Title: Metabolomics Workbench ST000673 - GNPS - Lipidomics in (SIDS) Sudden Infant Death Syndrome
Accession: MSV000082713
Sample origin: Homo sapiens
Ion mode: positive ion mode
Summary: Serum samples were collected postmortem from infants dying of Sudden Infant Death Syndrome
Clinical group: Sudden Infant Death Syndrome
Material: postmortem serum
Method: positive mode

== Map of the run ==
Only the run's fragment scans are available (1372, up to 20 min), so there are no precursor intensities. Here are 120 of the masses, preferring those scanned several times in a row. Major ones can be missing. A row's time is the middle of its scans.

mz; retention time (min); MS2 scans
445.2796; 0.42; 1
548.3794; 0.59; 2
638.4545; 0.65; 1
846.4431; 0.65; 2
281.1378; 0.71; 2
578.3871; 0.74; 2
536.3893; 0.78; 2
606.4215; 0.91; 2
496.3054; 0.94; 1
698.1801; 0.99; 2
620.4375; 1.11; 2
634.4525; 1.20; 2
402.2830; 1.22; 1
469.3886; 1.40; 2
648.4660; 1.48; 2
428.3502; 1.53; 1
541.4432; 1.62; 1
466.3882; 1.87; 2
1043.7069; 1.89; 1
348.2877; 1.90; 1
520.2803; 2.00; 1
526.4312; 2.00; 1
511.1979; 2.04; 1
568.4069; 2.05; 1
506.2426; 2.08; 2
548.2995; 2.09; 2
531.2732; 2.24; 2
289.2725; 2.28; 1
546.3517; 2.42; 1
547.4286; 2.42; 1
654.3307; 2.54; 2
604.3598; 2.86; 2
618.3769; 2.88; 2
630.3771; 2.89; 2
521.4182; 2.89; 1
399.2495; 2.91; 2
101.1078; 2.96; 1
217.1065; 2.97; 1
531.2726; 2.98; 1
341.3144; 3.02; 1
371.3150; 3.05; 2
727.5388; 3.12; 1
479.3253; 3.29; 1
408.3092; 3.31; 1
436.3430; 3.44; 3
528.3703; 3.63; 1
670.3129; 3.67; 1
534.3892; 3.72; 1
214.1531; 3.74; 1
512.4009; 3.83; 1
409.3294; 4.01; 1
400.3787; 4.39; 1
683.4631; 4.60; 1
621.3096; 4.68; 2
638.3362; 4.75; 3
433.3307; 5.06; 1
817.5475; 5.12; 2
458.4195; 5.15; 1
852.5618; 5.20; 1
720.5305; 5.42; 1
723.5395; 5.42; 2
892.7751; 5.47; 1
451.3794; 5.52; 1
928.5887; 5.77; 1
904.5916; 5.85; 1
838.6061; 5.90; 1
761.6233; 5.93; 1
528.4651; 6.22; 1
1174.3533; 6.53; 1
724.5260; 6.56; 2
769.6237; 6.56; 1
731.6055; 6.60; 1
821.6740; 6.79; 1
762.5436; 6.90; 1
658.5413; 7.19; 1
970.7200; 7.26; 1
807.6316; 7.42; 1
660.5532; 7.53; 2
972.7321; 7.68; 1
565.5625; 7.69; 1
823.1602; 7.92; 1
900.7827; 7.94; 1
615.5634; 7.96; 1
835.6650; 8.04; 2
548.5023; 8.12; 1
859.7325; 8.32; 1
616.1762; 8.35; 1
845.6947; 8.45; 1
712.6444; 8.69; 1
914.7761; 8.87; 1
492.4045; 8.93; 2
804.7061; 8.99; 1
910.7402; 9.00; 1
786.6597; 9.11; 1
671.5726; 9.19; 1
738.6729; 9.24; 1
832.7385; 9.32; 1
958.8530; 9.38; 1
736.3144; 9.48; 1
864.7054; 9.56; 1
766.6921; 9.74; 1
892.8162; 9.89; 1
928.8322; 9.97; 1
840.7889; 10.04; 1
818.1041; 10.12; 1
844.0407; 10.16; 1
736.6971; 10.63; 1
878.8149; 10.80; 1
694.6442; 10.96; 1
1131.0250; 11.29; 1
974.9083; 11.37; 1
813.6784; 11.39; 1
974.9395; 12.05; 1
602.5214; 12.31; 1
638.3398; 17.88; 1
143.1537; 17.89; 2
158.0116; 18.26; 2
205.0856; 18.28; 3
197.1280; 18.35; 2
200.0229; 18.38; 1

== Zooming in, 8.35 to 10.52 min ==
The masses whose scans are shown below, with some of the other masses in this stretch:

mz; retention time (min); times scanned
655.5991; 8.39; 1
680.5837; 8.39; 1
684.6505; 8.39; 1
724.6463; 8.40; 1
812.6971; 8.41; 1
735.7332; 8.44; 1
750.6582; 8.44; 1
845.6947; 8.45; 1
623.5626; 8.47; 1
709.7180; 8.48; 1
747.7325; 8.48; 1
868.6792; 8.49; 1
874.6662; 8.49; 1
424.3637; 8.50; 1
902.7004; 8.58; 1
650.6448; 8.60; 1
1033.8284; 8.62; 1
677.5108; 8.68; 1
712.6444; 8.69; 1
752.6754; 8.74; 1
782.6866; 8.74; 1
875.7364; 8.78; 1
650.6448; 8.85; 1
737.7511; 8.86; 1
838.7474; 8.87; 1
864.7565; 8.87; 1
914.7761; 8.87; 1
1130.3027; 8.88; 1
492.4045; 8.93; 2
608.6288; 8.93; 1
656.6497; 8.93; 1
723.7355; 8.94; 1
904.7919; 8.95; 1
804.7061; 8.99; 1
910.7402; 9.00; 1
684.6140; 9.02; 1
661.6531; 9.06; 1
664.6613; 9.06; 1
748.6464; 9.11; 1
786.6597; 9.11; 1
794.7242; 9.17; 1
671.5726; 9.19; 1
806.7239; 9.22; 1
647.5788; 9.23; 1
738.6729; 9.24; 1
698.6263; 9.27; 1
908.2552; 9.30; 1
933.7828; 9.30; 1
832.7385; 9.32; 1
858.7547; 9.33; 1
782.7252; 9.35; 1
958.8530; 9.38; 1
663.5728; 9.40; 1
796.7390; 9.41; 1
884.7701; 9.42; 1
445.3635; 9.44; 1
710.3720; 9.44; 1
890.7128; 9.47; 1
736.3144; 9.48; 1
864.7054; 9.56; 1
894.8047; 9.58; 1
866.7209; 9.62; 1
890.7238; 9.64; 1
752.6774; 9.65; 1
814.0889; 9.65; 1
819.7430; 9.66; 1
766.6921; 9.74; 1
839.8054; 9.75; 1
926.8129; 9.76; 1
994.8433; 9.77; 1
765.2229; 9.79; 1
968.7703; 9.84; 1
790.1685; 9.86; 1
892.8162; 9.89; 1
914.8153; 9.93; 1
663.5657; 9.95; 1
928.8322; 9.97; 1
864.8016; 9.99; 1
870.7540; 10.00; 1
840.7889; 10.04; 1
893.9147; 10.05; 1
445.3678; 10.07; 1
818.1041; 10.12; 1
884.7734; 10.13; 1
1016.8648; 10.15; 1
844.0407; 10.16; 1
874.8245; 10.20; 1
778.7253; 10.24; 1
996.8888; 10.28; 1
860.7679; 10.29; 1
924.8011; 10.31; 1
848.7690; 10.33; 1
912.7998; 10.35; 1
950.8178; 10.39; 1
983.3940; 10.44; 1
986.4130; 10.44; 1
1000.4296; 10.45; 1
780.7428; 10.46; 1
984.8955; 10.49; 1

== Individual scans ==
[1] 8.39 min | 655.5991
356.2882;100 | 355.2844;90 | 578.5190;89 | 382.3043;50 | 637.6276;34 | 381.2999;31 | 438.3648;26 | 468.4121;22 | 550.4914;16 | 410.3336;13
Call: Ion formula C39H79N2O5+; adduct and structure open. Another ion of the same compound would help confirm this.

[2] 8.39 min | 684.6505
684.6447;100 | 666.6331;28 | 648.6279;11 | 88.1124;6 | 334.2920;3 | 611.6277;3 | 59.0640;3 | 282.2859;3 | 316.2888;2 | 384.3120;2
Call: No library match. Formula: undetermined. Precursor loses 2 H2O to 648.6279. Small ions: 88.1124 C5H14N+.

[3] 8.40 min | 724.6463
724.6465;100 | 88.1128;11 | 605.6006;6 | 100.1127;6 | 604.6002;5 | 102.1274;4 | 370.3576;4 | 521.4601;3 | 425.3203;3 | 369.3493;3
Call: Ion formula probably C44H86NO6+.
Assigned peaks: 370.3576 C27H46+• | 521.4601 C33H61O4+ | 604.6002 C40H78NO2+ | 724.6465 C44H86NO6+ (precursor)

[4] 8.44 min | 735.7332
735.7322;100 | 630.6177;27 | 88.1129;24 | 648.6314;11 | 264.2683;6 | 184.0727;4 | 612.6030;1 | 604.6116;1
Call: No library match. Ranked ion formulas (unconfirmed): C47H95N2O3+ 0.38. Small ions: 88.1129 C5H14N+.

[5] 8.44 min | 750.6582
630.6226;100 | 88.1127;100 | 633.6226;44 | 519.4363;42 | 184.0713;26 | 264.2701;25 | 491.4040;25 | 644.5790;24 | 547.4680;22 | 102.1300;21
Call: Ion formula probably C46H88NO6+.
Assigned peaks: 264.2701 C18H34N+ | 630.6226 C42H80NO2+ | 644.5790 C38H78NO6+

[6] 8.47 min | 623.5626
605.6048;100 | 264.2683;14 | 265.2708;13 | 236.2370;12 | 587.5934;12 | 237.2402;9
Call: Ion formula C39H75O5+; adduct and structure open. Much of the strong signal is not assigned to this ion.

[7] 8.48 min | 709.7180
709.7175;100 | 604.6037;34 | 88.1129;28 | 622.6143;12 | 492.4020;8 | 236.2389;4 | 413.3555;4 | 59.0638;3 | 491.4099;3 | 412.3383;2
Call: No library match. Ranked ion formulas (unconfirmed): C45H93N2O3+ 0.12. Small ions: 88.1129 C5H14N+.

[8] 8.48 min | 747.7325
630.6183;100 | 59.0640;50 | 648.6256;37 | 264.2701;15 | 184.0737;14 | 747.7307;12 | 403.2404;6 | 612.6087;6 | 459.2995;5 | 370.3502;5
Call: Tentatively the lipid Cer 48:3;O2 (C48H91NO3, [M+NH4]+).
Assigned peaks: 264.2701 C18H34N+ | 630.6183 C42H80NO2+ | 648.6256 C42H82NO3+ loss of C6H13N | 747.7307 C48H95N2O3+ (precursor)

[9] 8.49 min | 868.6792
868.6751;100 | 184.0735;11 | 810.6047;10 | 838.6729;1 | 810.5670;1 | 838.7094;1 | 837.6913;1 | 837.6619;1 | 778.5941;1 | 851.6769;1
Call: Ion formula probably C48H96NNaO8P+.
Assigned peaks: 810.6047 C44H86NNaO8P+ loss of C4H10 | 868.6751 C48H96NNaO8P+ (precursor)

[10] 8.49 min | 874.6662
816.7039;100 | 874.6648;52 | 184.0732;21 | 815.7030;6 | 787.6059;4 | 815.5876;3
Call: Ion formula probably C52H93NO7P+. Much of the strong signal is not assigned to this ion.

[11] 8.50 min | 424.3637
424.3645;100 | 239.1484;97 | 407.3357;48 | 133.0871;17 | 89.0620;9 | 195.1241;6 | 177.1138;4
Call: [M+NH4]+ of C22H46O6: Laureth-5, CCCCCCCCCCCCOCCOCCOCCOCCOCCO, or an isomer much like it. Class: Organooxygen compounds.
Assigned peaks: 195.1241 C8H19O5+ | 239.1484 C10H23O6+ | 407.3357 C22H47O6+ loss of NH3 | 424.3645 C22H50NO6+ (precursor)
Chance of each structure for C22H46O6 [M+NH4]+: 39% Laureth-5, CCCCCCCCCCCCOCCOCCOCCOCCOCCO | 4% CCCCCCCCCCC(C)OCCOCCOCCOCCOCCO | 57% something else

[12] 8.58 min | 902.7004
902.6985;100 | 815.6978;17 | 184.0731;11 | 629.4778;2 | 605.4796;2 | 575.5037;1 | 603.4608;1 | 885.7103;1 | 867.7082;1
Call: Ion formula probably C54H97NO7P+.

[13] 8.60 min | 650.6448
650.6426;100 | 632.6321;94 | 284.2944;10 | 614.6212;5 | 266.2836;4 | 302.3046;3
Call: Tentatively the lipid Cer 42:1;O2 (C42H83NO3, [M+H]+).
Assigned peaks: 266.2836 C18H36N+ | 284.2944 C18H38NO+ | 614.6212 C42H80NO+ loss of 2 H2O | 632.6321 C42H82NO2+ loss of H2O | 650.6426 C42H84NO3+ (precursor)

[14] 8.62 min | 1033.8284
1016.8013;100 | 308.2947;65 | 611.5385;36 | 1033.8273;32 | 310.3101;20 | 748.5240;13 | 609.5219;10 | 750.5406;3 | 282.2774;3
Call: Ion formula probably C61H114N2O8P+.
Assigned peaks: 308.2947 C20H38NO+ | 310.3101 C20H40NO+ | 748.5240 C43H75NO7P+ | 1016.8013 C61H111NO8P+ loss of NH3 | 1033.8273 C61H114N2O8P+ (precursor)
Chance of each structure for C61H110NO8P [M+NH4]+: 14% CCC=CCC=CCC=CCC=CCC=CCCCCCCCCCCCCCCCCCCCCCC(=O)OCC(O)COP(=O)(O)OCCNC(=O)CCCCCCCCCC=CCCCCCC | 12% CCCCC=CCCCCCCCCCCCCOCC(COP(=O)(O)OCCNC(=O)CCCCCCCCCC=CCCCCCC)OC(=O)CCCC=CCC=CCC=CCC=CCCCCC | 74% something else

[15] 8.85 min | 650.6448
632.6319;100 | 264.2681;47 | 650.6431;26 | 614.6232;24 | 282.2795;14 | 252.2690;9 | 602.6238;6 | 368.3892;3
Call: The fragments point to ceramide: Cer 18:1;O2/24:0, C42H83NO3, [M+H]+.
Assigned peaks: 252.2690 C17H34N+ | 264.2681 C18H34N+ | 282.2795 C18H36NO+ | 602.6238 C41H80NO+ loss of CH4O2 | 614.6232 C42H80NO+ loss of 2 H2O | 632.6319 C42H82NO2+ loss of H2O | 650.6431 C42H84NO3+ (precursor)

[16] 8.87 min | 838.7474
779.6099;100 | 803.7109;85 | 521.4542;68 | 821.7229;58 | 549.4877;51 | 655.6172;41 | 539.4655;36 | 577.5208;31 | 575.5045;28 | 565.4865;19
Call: Ion formula probably C51H100NO7+.
Assigned peaks: 521.4542 C33H61O4+ | 539.4655 C33H63O5+ | 549.4877 C35H65O4+ | 565.4865 C35H65O5+ | 577.5208 C37H69O4+ | 803.7109 C51H95O6+ loss of H2O + NH3 | 821.7229 C51H97O7+ loss of NH3

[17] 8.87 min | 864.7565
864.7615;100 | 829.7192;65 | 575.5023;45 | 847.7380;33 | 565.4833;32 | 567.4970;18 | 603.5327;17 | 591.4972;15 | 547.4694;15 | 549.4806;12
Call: Ion formula probably C53H102NO7+. Class: Glycerolipids.
Assigned peaks: 547.4694 C35H63O4+ | 565.4833 C35H65O5+ | 567.4970 C35H67O5+ | 575.5023 C37H67O4+ | 591.4972 C37H67O5+ | 603.5327 C39H71O4+ | 847.7380 C53H99O7+ loss of NH3 | 864.7615 C53H102NO7+ (precursor)

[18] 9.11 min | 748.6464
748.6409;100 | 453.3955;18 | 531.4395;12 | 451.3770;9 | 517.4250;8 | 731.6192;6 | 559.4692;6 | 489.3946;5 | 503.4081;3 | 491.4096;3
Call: [M+NH4]+ of TG 43:3, C46H82O6 (rule-based lipid annotation).
Assigned peaks: 451.3770 C28H51O4+ | 453.3955 C28H53O4+ | 489.3946 C31H53O4+ | 491.4096 C31H55O4+ | 503.4081 C32H55O4+ | 517.4250 C33H57O4+ | 531.4395 C34H59O4+ | 559.4692 C36H63O4+ | 731.6192 C46H83O6+ loss of NH3 | 748.6409 C46H86NO6+ (precursor)

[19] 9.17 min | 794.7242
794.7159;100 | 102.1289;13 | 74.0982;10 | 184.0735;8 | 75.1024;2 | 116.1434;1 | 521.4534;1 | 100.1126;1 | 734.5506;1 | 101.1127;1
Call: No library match. Formula: undetermined. Small ions: 116.1434 C7H18N+, 102.1289 C6H16N+, 100.1126 C6H14N+.

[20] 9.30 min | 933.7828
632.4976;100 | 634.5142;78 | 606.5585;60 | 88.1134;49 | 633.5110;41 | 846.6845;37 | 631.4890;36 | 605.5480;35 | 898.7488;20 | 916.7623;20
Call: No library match. Formula: undetermined. Precursor loses NH3 to 916.7623, H2O + NH3 to 898.7488.

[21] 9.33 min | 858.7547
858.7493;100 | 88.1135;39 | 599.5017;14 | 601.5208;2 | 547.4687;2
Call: Ion formula C54H100NO6+; adduct and structure open.

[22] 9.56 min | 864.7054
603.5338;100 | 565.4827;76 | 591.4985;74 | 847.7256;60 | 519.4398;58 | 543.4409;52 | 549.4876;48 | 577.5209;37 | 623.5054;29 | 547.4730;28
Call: Lipid: TG 52:8 (C55H90O6, [M+NH4]+).
Assigned peaks: 519.4398 C33H59O4+ | 543.4409 C35H59O4+ | 547.4730 C35H63O4+ | 549.4876 C35H65O4+ | 565.4827 C35H65O5+ | 577.5209 C37H69O4+ | 591.4985 C37H67O5+ | 603.5338 C39H71O4+ | 623.5054 C41H67O4+

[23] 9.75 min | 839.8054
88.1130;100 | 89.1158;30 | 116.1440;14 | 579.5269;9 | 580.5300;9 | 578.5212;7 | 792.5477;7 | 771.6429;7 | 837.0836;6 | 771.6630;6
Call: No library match. Formula: undetermined. Small ions: 116.1440 C7H18N+, 88.1130 C5H14N+.

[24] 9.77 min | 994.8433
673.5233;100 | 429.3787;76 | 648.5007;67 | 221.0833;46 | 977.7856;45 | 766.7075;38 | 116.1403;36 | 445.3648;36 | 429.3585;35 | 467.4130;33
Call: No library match. Formula: undetermined.

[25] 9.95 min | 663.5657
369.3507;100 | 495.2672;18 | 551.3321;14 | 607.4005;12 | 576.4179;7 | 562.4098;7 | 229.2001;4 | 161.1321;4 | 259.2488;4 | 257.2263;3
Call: Ion C45H75O3+, likely [M+H]+ of C45H74O3; structure open.
Assigned peaks: 161.1321 C12H17+ | 369.3507 C27H45+

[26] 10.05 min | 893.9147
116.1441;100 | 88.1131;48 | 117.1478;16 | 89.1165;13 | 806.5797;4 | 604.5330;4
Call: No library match. Formula: undetermined. Small ions: 116.1441 C7H18N+, 88.1131 C5H14N+.

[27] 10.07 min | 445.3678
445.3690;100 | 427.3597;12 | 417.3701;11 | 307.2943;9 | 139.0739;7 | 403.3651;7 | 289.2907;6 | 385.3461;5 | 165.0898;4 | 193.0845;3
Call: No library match. Formula: undetermined. Precursor loses H2O to 427.3597, C2H4O2 to 385.3461.

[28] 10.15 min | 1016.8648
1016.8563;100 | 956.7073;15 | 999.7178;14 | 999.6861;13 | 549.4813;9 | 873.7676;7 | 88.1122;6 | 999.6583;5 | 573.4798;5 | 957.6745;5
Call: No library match. Formula: undetermined. Small ions: 88.1122 C5H14N+.

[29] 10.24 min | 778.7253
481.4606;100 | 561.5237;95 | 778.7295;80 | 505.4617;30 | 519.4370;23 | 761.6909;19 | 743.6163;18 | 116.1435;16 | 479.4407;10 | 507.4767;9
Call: Ion formula probably C49H96NO5+.
Assigned peaks: 481.4606 C31H61O3+ | 505.4617 C33H61O3+ | 507.4767 C33H63O3+ | 561.5237 C37H69O3+ | 778.7295 C49H96NO5+ (precursor)

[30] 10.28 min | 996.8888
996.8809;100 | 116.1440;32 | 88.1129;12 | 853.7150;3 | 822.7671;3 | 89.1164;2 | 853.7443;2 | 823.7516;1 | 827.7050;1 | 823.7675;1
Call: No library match. Formula: undetermined. Small ions: 116.1440 C7H18N+, 88.1129 C5H14N+.

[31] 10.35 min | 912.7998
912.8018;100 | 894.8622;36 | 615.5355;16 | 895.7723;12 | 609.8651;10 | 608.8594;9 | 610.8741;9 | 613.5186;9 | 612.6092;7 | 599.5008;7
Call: Ion formula probably C58H106NO6+.

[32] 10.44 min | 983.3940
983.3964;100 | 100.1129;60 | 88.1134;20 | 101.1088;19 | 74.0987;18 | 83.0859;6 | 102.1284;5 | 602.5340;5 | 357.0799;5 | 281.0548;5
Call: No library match. Formula: undetermined. Small ions: 102.1284 C6H16N+, 100.1129 C6H14N+, 83.0859 C6H11+.

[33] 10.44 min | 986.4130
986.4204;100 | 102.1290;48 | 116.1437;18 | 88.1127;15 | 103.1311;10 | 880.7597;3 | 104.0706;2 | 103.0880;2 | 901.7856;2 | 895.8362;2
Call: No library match. Formula: undetermined. Small ions: 116.1437 C7H18N+, 88.1127 C5H14N+.

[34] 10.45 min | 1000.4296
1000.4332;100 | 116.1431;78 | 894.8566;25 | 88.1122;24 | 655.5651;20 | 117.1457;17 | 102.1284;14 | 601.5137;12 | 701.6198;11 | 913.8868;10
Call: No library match. Formula: undetermined. Small ions: 116.1431 C7H18N+, 102.1284 C6H16N+, 88.1122 C5H14N+.

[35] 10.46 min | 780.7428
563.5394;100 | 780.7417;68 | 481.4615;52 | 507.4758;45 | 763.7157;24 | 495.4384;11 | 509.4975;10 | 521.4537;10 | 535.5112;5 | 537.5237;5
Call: Ion C49H98NO5+, likely [M+NH4]+ of C49H94O5; structure open. Class: Glycerolipids.
Assigned peaks: 481.4615 C31H61O3+ | 495.4384 C31H59O4+ | 507.4758 C33H63O3+ | 535.5112 C35H67O3+ | 537.5237 C35H69O3+ | 563.5394 C37H71O3+ | 763.7157 C49H95O5+ loss of NH3 | 780.7417 C49H98NO5+ (precursor)

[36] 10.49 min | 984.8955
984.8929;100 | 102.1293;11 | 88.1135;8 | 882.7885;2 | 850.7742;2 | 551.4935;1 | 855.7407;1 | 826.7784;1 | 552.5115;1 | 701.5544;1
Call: Ion formula probably C63H118NO6+.

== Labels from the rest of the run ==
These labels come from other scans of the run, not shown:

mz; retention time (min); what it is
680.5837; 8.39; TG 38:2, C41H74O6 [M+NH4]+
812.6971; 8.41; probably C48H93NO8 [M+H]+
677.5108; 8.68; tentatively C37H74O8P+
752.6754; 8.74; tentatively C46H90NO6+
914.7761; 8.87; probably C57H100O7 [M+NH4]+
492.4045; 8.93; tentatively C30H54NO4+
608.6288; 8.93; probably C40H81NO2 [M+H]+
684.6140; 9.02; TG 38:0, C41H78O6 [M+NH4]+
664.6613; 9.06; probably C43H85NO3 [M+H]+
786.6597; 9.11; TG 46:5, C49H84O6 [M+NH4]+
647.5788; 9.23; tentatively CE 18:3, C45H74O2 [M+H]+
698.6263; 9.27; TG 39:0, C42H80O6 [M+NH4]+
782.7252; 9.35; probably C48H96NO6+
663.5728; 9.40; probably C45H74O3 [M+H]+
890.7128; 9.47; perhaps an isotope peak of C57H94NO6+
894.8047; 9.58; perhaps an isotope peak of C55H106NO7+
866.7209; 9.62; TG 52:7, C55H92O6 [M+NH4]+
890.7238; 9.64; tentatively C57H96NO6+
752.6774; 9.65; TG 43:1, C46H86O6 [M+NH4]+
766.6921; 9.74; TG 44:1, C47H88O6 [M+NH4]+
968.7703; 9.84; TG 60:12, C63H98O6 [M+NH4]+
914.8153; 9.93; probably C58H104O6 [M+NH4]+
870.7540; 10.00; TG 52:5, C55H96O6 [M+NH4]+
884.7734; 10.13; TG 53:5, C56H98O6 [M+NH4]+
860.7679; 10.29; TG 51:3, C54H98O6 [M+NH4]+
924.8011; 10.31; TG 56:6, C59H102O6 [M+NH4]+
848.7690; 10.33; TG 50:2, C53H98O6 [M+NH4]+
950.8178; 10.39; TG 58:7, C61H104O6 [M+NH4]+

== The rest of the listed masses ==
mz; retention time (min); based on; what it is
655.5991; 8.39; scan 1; probably C39H79N2O5+
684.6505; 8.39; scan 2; unassigned
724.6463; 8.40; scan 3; tentatively C44H86NO6+
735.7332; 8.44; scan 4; unassigned
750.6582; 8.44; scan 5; tentatively C46H88NO6+
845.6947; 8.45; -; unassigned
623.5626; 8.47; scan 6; probably C39H75O5+ (the spectrum may be mixed)
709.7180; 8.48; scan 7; unassigned
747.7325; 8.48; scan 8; tentatively Cer 48:3;O2, C48H91NO3 [M+NH4]+
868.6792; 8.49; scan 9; tentatively C48H96NNaO8P+
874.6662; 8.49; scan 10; tentatively C52H93NO7P+ (the spectrum may be mixed)
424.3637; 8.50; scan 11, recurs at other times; Laureth-5 or an isomer, C22H46O6 [M+NH4]+, usually a lab contaminant (perhaps background, or a peak's tail)
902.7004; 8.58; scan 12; tentatively C54H97NO7P+
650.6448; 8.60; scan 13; tentatively Cer 42:1;O2, C42H83NO3 [M+H]+
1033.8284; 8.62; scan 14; tentatively C61H114N2O8P+
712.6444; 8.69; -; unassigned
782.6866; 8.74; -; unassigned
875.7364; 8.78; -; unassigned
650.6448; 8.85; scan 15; Cer 18:1;O2/24:0, C42H83NO3 [M+H]+
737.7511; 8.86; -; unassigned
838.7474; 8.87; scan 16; tentatively C51H100NO7+
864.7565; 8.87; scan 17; tentatively C53H102NO7+
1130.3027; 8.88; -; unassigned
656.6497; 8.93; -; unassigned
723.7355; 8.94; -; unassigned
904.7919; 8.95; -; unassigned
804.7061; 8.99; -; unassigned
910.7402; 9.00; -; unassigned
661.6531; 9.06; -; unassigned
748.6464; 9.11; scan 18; TG 43:3, C46H82O6 [M+NH4]+
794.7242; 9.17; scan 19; unassigned
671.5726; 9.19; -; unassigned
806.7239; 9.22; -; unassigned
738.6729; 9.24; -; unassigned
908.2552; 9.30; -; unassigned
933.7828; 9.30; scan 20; unassigned
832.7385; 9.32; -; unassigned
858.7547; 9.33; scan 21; probably C54H100NO6+
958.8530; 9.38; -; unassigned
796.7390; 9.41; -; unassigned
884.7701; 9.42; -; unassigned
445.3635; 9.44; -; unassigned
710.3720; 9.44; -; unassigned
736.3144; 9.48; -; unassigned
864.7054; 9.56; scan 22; TG 52:8, C55H90O6 [M+NH4]+
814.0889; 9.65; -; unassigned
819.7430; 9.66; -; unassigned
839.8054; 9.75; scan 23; unassigned
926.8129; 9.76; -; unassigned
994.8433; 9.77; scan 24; unassigned
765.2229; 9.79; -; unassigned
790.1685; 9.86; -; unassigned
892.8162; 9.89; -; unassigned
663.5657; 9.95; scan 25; probably C45H74O3 [M+H]+
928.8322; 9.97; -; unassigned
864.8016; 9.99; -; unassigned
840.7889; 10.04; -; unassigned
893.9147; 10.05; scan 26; unassigned
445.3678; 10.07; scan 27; unassigned
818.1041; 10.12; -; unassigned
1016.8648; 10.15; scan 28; unassigned
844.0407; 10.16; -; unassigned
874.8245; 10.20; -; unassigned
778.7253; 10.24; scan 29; tentatively C49H96NO5+
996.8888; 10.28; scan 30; unassigned
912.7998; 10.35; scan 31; tentatively C58H106NO6+
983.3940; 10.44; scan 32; unassigned
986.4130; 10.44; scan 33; unassigned
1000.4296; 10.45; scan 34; unassigned
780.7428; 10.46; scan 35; probably C49H94O5 [M+NH4]+
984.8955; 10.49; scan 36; tentatively C63H118NO6+